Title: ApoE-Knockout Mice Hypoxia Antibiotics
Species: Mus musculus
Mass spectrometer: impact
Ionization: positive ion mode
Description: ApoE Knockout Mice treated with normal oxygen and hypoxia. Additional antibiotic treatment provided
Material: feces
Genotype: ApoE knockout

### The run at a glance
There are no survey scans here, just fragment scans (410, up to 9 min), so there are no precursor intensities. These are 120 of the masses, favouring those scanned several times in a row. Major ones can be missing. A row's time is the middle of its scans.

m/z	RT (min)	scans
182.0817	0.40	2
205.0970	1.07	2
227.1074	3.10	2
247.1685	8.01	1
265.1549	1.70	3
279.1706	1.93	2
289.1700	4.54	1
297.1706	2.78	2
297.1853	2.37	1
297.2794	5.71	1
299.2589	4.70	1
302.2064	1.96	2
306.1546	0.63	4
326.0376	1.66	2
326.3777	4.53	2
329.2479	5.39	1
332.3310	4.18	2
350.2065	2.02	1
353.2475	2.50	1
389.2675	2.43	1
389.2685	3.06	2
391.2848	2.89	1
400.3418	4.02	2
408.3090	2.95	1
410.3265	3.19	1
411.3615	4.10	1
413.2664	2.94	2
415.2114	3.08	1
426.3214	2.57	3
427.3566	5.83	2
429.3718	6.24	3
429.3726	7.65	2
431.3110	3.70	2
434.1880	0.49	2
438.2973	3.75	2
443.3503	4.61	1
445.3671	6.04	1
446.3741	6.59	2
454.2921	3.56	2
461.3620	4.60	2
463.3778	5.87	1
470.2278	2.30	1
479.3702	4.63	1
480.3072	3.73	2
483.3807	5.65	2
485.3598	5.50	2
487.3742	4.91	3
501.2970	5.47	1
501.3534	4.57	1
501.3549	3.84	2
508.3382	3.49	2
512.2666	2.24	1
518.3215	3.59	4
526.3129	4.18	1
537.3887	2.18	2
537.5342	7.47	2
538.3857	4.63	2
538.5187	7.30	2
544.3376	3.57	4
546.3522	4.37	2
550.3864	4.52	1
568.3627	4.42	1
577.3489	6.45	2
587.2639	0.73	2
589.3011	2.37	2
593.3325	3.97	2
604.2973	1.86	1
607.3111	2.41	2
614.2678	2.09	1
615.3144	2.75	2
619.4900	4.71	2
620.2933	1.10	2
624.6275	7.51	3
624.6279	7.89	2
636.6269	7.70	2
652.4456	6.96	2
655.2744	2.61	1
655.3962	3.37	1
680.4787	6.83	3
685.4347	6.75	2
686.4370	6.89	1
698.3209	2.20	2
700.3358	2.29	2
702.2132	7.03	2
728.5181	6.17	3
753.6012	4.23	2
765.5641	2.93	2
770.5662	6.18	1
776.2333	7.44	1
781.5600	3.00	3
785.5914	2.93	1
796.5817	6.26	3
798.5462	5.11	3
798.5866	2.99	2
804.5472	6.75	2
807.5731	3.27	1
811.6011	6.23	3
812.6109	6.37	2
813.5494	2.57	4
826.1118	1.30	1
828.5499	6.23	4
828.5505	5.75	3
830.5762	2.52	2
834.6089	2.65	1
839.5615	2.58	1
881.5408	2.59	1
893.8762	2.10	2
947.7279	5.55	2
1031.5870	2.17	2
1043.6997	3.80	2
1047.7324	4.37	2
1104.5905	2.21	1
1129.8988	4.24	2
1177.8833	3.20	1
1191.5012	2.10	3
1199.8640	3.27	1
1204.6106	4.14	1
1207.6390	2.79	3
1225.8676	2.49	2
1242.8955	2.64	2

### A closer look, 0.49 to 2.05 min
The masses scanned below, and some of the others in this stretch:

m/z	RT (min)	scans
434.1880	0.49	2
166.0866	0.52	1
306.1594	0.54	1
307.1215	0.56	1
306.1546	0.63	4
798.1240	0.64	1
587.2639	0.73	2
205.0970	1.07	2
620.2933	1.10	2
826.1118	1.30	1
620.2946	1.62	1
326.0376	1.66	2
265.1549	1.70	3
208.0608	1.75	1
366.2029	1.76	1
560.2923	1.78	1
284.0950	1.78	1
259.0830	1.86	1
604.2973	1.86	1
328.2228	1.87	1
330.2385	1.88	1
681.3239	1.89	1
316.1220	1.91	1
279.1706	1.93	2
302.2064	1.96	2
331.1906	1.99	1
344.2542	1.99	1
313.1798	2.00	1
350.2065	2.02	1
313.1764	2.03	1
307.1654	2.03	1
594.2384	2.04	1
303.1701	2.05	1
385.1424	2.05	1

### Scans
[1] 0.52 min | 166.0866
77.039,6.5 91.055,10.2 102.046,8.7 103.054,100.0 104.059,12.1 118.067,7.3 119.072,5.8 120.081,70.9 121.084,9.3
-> Tentatively Phenylalanine, NC(Cc1ccccc1)C(=O)O (C9H11NO2, [M+H]+).
Peak formulas, by exact mass: 77.039: C6H5+ | 91.055: C7H7+ | 103.054: C8H7+ | 120.081: C8H10N+
Candidates for C9H11NO2 [M+H]+, with the chance of each: Phenylalanine, NC(Cc1ccccc1)C(=O)O: 67% | not listed: 33%

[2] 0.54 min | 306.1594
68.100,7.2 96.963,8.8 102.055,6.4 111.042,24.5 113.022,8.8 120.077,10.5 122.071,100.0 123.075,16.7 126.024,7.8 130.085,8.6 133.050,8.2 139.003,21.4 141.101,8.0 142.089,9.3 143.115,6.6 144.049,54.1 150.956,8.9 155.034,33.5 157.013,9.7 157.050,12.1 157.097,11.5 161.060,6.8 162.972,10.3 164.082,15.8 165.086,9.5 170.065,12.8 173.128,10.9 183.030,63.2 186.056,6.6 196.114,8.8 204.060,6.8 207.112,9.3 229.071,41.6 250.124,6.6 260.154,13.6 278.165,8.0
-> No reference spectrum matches. No confident formula. Mass differences fit CH2O2 to 260.154. Low-mass fragments fit 102.055 C4H8NO2+.

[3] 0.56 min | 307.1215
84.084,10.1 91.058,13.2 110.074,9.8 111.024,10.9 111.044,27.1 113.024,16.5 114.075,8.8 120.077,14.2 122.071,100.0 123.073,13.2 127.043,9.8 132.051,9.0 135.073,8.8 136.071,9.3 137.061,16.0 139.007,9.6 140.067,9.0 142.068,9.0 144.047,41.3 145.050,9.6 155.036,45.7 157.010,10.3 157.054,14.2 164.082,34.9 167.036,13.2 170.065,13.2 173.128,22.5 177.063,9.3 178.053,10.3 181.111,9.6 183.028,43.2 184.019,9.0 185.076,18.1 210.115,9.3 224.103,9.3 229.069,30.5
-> Tentative composition C14H19N4O2S+. This scan alone may not settle the call.
Peak formulas, by exact mass: 91.058: C4H11S+ | 111.044: C6H7O2+ | 120.077: C3H10N3O2+ | 122.071: C6H8N3+ | 139.007: C4H3N4S+ | 142.068: C7H12NS+ | 144.047: C6H10NOS+ | 157.054: C5H9N4S+ | 164.082: C8H10N3O+ | 170.065: C8H12NOS+ | 184.019: C6H6N3O2S+ | 185.076: C8H13N2OS+
Candidates for C14H19N4O2S [M]+, with the chance of each: CC(=O)OCCc1sc[n+](Cc2cnc(C)nc2N)c1C: 6% | CC(=O)Nc1ccc(C[n+]2csc(CCO)c2C)c(N)n1: 4% | not listed: 90%

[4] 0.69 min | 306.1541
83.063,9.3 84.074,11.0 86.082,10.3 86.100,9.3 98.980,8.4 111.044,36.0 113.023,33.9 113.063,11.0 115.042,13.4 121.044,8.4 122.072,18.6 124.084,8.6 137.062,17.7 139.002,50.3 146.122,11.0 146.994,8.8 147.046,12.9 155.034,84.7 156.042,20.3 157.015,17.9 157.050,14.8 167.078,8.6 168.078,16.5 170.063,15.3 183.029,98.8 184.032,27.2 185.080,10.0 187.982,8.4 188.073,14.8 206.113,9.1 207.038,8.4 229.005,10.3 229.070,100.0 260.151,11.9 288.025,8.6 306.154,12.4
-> Tentative composition C13H24NO7+. This scan alone may not settle the call.
Peak formulas, by exact mass: 111.044: C6H7O2+ | 113.023: C5H5O3+ | 155.034: C7H7O4+ | 157.050: C7H9O4+ | 185.080: C9H13O4+ | 229.070: C10H13O6+ | 260.151: C12H22NO5+ | 306.154: C13H24NO7+ (precursor)

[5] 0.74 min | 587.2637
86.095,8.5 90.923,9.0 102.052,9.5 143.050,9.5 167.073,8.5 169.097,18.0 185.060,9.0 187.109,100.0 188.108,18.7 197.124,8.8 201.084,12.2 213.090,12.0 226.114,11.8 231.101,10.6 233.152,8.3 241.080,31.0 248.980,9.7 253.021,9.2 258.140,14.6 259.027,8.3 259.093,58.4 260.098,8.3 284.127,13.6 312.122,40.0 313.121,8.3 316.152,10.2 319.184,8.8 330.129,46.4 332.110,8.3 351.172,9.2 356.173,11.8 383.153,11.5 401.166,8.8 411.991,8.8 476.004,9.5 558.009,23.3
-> Ion C24H39N6O11+, likely [M+H]+ of C24H38N6O11; structure open. Class: Polypeptides. This scan alone may not settle the call.
Peak formulas, by exact mass: 143.050: C10H7O+ | 169.097: C8H13N2O2+ | 185.060: C12H9O2+ | 187.109: C8H15N2O3+ | 188.108: C12H14NO+ | 197.124: C5H17N4O4+ | 226.114: C5H16N5O5+ | 258.140: C6H20N5O6+ | 284.127: C17H18NO3+ | 316.152: C13H22N3O6+ | 330.129: C13H20N3O7+ | 351.172: C21H23N2O3+
Candidates for C24H38N6O11 [M+H]+, with the chance of each: CC(NC(=O)C1CCCN1C(=O)C(C)NC(=O)C(C)NC(=O)C(CCC(=O)O)NC(=O)C(N)CCC(=O)O)C(=O)O (in silico): 16% | not listed: 84%

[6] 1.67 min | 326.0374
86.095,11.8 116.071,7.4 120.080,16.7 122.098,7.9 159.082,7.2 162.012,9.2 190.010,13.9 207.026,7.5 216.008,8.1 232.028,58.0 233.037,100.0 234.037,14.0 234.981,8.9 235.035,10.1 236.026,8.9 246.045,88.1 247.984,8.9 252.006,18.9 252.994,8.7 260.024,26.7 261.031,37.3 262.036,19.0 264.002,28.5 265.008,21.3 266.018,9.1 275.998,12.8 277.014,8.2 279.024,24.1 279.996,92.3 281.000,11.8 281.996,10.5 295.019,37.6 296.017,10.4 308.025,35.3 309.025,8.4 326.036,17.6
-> Likely Urothion, CSc1c(C(O)CO)sc2nc3nc(N)[nH]c(=O)c3nc12 (C11H11N5O3S2, [M+H]+).
Peak formulas, by exact mass: 122.098: C8H12N+ | 162.012: C7H4N3S+ | 190.010: C5H8N3OS2+ | 232.028: C9H6N5OS+ | 246.045: C10H8N5OS+ | 260.024: C10H6N5O2S+ | 264.002: C9H6N5OS2+ (piece *c1sc2nc3nc(N)[nH]c(=O)c3nc2c1SC) | 266.018: C9H8N5OS2+ (piece *c1sc2nc3nc(N)[nH]c(=O)c3nc2c1SC) | 279.996: C9H6N5O2S2+ | 326.036: C11H12N5O3S2+ (precursor)
Candidates for C11H11N5O3S2 [M+H]+, with the chance of each: Urothion, CSc1c(C(O)CO)sc2nc3nc(N)[nH]c(=O)c3nc12: 77% | not listed: 23%

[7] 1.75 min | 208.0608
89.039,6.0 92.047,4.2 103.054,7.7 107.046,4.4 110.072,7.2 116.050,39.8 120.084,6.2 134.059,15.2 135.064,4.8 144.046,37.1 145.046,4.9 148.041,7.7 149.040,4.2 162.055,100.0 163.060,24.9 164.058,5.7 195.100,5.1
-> Composition C10H10NO4+; not identified further. This scan alone may not settle the call.
Peak formulas, by exact mass: 89.039: C7H5+ | 103.054: C8H7+ | 116.050: C8H6N+ | 134.059: C8H8NO+ | 162.055: C9H8NO2+
Candidates for C10H9NO4 [M+H]+, with the chance of each: JS-1, O=C(O)C1Cc2cc(O)c(O)cc2C=N1: 7% | 2-methyl-5,6-dioxo-1,3-dihydroindole-2-carboxylic acid, CC1(C(=O)O)CC2=CC(=O)C(=O)C=C2N1: 3% | not listed: 90%

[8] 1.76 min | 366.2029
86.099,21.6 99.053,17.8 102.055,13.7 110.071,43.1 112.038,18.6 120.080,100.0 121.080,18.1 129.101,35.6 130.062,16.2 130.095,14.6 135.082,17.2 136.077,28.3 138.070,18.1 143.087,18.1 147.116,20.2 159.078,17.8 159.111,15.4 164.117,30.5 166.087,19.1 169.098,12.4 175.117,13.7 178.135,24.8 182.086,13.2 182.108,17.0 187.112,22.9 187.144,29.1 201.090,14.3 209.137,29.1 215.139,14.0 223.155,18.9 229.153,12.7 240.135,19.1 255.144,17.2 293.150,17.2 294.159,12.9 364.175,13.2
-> Tentative composition C18H28N3O5+. This scan alone may not settle the call.
Peak formulas, by exact mass: 102.055: C4H8NO2+ | 110.071: C5H8N3+ | 120.080: C8H10N+ | 130.062: C4H8N3O2+ | 143.087: C11H11+ | 147.116: C11H15+ | 164.117: C9H14N3+ | 166.087: C9H12NO2+ | 169.098: C8H13N2O2+ | 187.112: C13H15O+ | 187.144: C9H19N2O2+ | 215.139: C10H19N2O3+ | 223.155: C10H23O5+ | 229.153: C11H21N2O3+ | 240.135: C11H18N3O3+ | 293.150: C15H21N2O4+ | 294.159: C18H20N3O+
Candidates for C18H27N3O5 [M+H]+, with the chance of each: Tyr-Ala-Leu, CC(C)CC(NC(=O)C(C)NC(=O)C(N)Cc1ccc(O)cc1)C(=O)O: 11% | Tyr-Ile-Ala, CCC(C)C(NC(=O)C(N)Cc1ccc(O)cc1)C(=O)NC(C)C(=O)O: 5% | Ile-Tyr-Ala, CCC(C)C(N)C(=O)NC(Cc1ccc(O)cc1)C(=O)NC(C)C(=O)O: 4% | Leu-Tyr-Ala, CC(C)CC(N)C(=O)NC(Cc1ccc(O)cc1)C(=O)NC(C)C(=O)O: 4% | Tyr-Ala-Ile, CCC(C)C(NC(=O)C(C)NC(=O)C(N)Cc1ccc(O)cc1)C(=O)O: 3% | not listed: 73%

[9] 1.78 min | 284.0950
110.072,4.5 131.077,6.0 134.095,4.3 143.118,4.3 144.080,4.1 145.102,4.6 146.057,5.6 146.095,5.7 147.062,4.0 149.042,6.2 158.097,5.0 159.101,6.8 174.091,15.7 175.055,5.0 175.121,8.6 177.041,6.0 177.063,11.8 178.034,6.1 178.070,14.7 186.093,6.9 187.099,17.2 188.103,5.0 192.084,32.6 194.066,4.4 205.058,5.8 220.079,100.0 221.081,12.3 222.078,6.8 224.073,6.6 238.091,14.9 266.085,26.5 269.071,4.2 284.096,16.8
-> Ion C13H18NO4S+, likely [M+H]+ of C13H17NO4S; structure open.
Peak formulas, by exact mass: 134.095: C9H12N+ | 144.080: C10H10N+ | 145.102: C11H13+ | 149.042: C9H9S+ | 158.097: C11H12N+ | 159.101: C8H15O3+ | 174.091: C11H12NO+ | 178.070: C10H12NS+ | 186.093: C12H12NO+ | 192.084: C11H14NS+ | 220.079: C12H14NOS+ | 222.078: C11H12NO4+ | 224.073: C11H14NO2S+ | 238.091: C12H16NO2S+ | 266.085: C13H16NO3S+ | 284.096: C13H18NO4S+ (precursor)

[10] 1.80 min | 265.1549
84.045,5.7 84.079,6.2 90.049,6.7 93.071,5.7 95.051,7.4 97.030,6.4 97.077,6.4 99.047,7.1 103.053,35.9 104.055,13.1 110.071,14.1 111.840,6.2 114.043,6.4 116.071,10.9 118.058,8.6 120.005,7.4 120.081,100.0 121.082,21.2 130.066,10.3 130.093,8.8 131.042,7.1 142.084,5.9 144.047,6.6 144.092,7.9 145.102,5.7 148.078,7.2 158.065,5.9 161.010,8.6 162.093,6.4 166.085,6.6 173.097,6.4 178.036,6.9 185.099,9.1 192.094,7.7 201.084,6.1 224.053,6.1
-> [M+H]+ of C14H20N2O3; a weak lead is Phenylalanylvaline, CC(C)C(NC(=O)C(N)Cc1ccccc1)C(=O)O or something close to it. Class: Carboxylic acids and derivatives.
Peak formulas, by exact mass: 84.045: C4H6NO+ | 93.071: C7H9+ | 97.077: C5H9N2+ | 103.053: C8H7+ | 116.071: C5H10NO2+ | 120.081: C8H10N+ | 130.066: C9H8N+ | 145.102: C11H13+ | 166.085: C9H12NO2+ | 173.097: C12H13O+

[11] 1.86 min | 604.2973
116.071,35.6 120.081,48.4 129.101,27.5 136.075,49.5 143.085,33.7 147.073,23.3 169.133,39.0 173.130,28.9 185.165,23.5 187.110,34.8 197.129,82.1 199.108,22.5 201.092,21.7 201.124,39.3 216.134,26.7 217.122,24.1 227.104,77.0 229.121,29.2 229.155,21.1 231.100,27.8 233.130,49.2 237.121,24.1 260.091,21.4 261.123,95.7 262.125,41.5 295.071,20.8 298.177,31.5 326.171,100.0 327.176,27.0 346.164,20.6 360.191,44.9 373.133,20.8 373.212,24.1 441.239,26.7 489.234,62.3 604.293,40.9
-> Tentative composition C29H42N5O9+.
Peak formulas, by exact mass: 116.071: C5H10NO2+ | 120.081: C8H10N+ | 136.075: C8H10NO+ | 143.085: C11H11+ | 173.130: C8H17N2O2+ | 185.165: C10H21N2O+ | 197.129: C10H17N2O2+ | 199.108: C9H15N2O3+ | 201.092: C13H13O2+ | 201.124: C9H17N2O3+ | 216.134: C9H18N3O3+ | 217.122: C14H17O2+ | 227.104: C10H15N2O4+ | 229.121: C15H17O2+ | 229.155: C11H21N2O3+ | 233.130: C13H17N2O2+ | 260.091: C14H14NO4+ | 261.123: C14H17N2O3+ | 295.071: C16H11N2O4+ | 298.177: C14H24N3O4+ | 326.171: C15H24N3O5+ | 373.133: C14H21N4O8+ | 373.212: C21H29N2O4+ | 441.239: C25H33N2O5+ | 489.234: C24H33N4O7+ | 604.293: C29H42N5O9+ (precursor)
Candidates for C29H41N5O9 [M+H]+, with the chance of each: beta-casochemotide-1, CC(C)C(NC(=O)C1CCCN1C(=O)C(N)Cc1ccc(O)cc1)C(=O)NC(CCC(=O)O)C(=O)N1CCCC1C(=O)O: 40% | not listed: 60%

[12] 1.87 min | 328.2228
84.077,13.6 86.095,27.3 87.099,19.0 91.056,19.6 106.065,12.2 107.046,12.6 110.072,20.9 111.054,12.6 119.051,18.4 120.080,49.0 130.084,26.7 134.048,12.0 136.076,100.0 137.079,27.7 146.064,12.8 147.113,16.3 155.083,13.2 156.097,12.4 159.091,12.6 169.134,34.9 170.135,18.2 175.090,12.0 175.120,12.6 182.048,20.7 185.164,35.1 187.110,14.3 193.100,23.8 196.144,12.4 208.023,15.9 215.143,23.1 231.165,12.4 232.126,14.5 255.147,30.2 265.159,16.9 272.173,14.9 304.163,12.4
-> Ion C16H30N3O4+, likely [M+H]+ of C16H29N3O4; structure open. This scan alone may not settle the call.
Peak formulas, by exact mass: 106.065: C7H8N+ | 107.046: C2H7N2O3+ | 110.072: C5H8N3+ | 120.080: C8H10N+ | 136.076: C8H10NO+ | 147.113: C6H15N2O2+ | 155.083: C7H11N2O2+ | 159.091: C10H11N2+ | 169.134: C9H17N2O+ | 185.164: C10H21N2O+ | 196.144: C10H18N3O+ | 215.143: C15H19O+
Candidates for C16H29N3O4 [M+H]+, with the chance of each: Ile-Pro-Val, CCC(C)C(N)C(=O)N1CCCC1C(=O)NC(C(=O)O)C(C)C: 11% | Ile-Val-Pro, CCC(C)C(N)C(=O)NC(C(=O)N1CCCC1C(=O)O)C(C)C: 8% | Leu-Val-Pro, CC(C)CC(N)C(=O)NC(C(=O)N1CCCC1C(=O)O)C(C)C: 3% | Leu-Pro-Val, CC(C)CC(N)C(=O)N1CCCC1C(=O)NC(C(=O)O)C(C)C: 3% | not listed: 75%

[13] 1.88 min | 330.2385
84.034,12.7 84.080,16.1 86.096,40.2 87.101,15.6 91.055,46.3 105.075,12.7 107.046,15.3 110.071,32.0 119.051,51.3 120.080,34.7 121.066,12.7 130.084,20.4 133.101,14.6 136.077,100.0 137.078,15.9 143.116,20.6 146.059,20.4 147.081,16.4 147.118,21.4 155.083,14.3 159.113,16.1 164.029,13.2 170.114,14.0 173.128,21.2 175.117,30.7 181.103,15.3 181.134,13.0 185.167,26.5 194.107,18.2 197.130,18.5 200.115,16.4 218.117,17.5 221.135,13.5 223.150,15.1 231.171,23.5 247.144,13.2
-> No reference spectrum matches. Ranked ion formulas (unconfirmed): C16H32N3O4+ 0.13. Low-mass fragments fit 121.066 C8H9O+, 91.055 C7H7+, 86.096 C5H12N+, 84.080 C5H10N+. Commonly read as 91.055 (benzyl or tropylium), 86.096 (leucine or isoleucine immonium), 84.080 (lysine or pipecolate immonium), though other structures fit.

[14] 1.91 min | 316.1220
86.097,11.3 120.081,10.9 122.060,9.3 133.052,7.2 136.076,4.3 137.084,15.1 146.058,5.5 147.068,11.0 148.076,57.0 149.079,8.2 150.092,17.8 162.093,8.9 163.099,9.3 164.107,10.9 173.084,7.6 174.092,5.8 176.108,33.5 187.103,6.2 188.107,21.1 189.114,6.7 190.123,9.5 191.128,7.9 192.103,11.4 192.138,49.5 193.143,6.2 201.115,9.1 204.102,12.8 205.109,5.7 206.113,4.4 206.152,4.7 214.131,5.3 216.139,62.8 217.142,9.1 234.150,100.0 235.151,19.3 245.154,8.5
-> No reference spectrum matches. No confident formula. Low-mass fragments fit 150.092 C9H12NO+, 120.081 C8H10N+, 86.097 C5H12N+.

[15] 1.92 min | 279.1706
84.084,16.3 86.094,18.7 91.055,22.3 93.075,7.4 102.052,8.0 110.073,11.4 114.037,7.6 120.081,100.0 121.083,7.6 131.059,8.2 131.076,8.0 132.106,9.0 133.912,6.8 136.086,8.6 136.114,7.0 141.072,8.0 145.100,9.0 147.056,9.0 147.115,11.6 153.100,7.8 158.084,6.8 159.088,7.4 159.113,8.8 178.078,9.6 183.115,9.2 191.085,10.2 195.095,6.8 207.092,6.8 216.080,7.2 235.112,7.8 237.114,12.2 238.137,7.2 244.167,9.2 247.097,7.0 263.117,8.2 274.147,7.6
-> Ion C15H23N2O3+, likely [M+H]+ of C15H22N2O3; structure open. Class: Carboxylic acids and derivatives.
Peak formulas, by exact mass: 91.055: C7H7+ | 120.081: C8H10N+ | 147.056: C8H7N2O+ | 159.113: C7H15N2O2+

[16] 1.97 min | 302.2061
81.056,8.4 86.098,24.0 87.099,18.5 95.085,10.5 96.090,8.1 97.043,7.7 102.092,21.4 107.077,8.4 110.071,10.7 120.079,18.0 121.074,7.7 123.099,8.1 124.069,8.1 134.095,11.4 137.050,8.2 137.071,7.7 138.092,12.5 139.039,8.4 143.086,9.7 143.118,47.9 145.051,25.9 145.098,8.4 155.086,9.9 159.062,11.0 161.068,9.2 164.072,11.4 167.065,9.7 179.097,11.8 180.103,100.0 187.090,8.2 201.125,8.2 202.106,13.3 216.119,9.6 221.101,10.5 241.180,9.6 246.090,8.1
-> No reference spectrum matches. Ranked ion formulas (unconfirmed): C14H28N3O4+ 0.08. Low-mass fragments fit 138.092 C8H12NO+, 86.098 C5H12N+. Commonly read as 86.098 (leucine or isoleucine immonium), though other structures fit.

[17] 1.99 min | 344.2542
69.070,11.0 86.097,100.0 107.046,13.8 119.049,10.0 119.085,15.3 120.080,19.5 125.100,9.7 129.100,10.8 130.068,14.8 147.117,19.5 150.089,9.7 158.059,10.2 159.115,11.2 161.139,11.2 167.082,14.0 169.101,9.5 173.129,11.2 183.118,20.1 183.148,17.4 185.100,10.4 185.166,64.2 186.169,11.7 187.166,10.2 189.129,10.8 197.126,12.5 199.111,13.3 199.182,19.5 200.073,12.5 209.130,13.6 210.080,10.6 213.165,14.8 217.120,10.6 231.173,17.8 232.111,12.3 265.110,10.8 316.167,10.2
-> Tentative composition C17H34N3O4+. This scan alone may not settle the call.
Peak formulas, by exact mass: 69.070: C5H9+ | 86.097: C5H12N+ | 107.046: C2H7N2O3+ | 119.049: C8H7O+ | 119.085: C9H11+ | 120.080: C8H10N+ | 147.117: C11H15+ | 167.082: C8H11N2O2+ | 169.101: C13H13+ | 173.129: C8H17N2O2+ | 183.118: C14H15+ | 183.148: C10H19N2O+ | 185.166: C10H21N2O+ | 189.129: C13H17O+ | 199.182: C11H23N2O+ | 213.165: C16H21+ | 217.120: C9H17N2O4+

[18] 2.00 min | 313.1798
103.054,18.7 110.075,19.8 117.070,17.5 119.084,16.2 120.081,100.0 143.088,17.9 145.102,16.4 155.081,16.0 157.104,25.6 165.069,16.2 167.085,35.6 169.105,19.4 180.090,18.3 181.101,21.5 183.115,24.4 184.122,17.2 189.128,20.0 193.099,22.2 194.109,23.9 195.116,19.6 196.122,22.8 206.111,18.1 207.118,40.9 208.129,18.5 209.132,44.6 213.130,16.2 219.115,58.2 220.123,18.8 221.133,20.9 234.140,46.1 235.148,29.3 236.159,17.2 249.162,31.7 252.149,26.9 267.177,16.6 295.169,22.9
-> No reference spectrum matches. No confident formula. Mass differences fit H2O to 295.169, CH2O2 to 267.177. Low-mass fragments fit 145.102 C11H13+, 120.081 C8H10N+, 117.070 C9H9+, 103.054 C8H7+. Commonly read as 120.081 (phenylalanine immonium), though other structures fit.

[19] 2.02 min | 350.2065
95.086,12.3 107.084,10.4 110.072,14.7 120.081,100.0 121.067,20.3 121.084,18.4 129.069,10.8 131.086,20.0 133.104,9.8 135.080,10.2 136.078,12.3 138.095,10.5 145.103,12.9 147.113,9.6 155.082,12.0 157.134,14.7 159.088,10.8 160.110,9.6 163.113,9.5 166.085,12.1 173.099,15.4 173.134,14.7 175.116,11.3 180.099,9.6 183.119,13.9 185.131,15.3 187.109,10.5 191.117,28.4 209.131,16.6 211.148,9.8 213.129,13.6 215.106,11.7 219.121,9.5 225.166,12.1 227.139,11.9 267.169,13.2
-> Ion C18H28N3O4+, likely [M+H]+ of C18H27N3O4; structure open. This scan alone may not settle the call.
Peak formulas, by exact mass: 95.086: C7H11+ | 110.072: C5H8N3+ | 120.081: C8H10N+ | 129.069: C10H9+ | 131.086: C10H11+ | 135.080: C9H11O+ | 147.113: C6H15N2O2+ | 155.082: C7H11N2O2+ | 157.134: C8H17N2O+ | 163.113: C11H15O+ | 166.085: C9H12NO2+ | 180.099: C5H14N3O4+ | 185.131: C14H17+ | 187.109: C8H15N2O3+ | 191.117: C11H15N2O+ | 211.148: C16H19+ | 213.129: C15H17O+ | 215.106: C14H15O2+ | 227.139: C11H19N2O3+ | 267.169: C14H23N2O3+
Candidates for C18H27N3O4 [M+H]+, with the chance of each: Phe-Ala-Ile, CCC(C)C(NC(=O)C(C)NC(=O)C(N)Cc1ccccc1)C(=O)O: 36% | Ala-Phe-Leu, CC(C)CC(NC(=O)C(Cc1ccccc1)NC(=O)C(C)N)C(=O)O: 5% | Phe-Ile-Ala, CCC(C)C(NC(=O)C(N)Cc1ccccc1)C(=O)NC(C)C(=O)O: 5% | Ala-Phe-Ile, CCC(C)C(NC(=O)C(Cc1ccccc1)NC(=O)C(C)N)C(=O)O: 3% | Phe-Leu-Ala, CC(C)CC(NC(=O)C(N)Cc1ccccc1)C(=O)NC(C)C(=O)O: 3% | not listed: 48%

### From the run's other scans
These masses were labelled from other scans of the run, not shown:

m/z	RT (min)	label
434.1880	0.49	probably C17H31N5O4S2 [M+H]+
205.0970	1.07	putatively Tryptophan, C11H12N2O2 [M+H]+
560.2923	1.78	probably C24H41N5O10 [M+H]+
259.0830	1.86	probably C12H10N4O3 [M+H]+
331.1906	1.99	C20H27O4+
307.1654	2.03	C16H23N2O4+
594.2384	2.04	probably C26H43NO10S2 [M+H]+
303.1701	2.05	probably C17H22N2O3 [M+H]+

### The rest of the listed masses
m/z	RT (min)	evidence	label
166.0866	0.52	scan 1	tentatively Phenylalanine, C9H11NO2 [M+H]+
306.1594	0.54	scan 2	unlabelled
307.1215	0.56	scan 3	tentatively C14H19N4O2S+
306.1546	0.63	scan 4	tentatively C13H24NO7+
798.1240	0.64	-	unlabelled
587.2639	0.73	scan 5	probably C24H38N6O11 [M+H]+
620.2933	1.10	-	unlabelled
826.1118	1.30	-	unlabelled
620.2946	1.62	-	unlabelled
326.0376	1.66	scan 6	likely Urothion, C11H11N5O3S2 [M+H]+
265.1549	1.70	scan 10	tentatively Phenylalanylvaline or an isomer, C14H20N2O3 [M+H]+
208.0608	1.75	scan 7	probably C10H10NO4+
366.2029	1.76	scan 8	tentatively C18H28N3O5+
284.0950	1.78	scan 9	probably C13H17NO4S [M+H]+
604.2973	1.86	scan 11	tentatively C29H42N5O9+
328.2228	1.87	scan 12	probably C16H29N3O4 [M+H]+
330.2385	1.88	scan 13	unlabelled
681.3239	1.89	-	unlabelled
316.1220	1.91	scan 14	unlabelled
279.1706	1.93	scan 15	probably C15H22N2O3 [M+H]+
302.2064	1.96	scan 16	unlabelled
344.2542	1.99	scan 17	tentatively C17H34N3O4+
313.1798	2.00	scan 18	unlabelled
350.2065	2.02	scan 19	probably C18H27N3O4 [M+H]+
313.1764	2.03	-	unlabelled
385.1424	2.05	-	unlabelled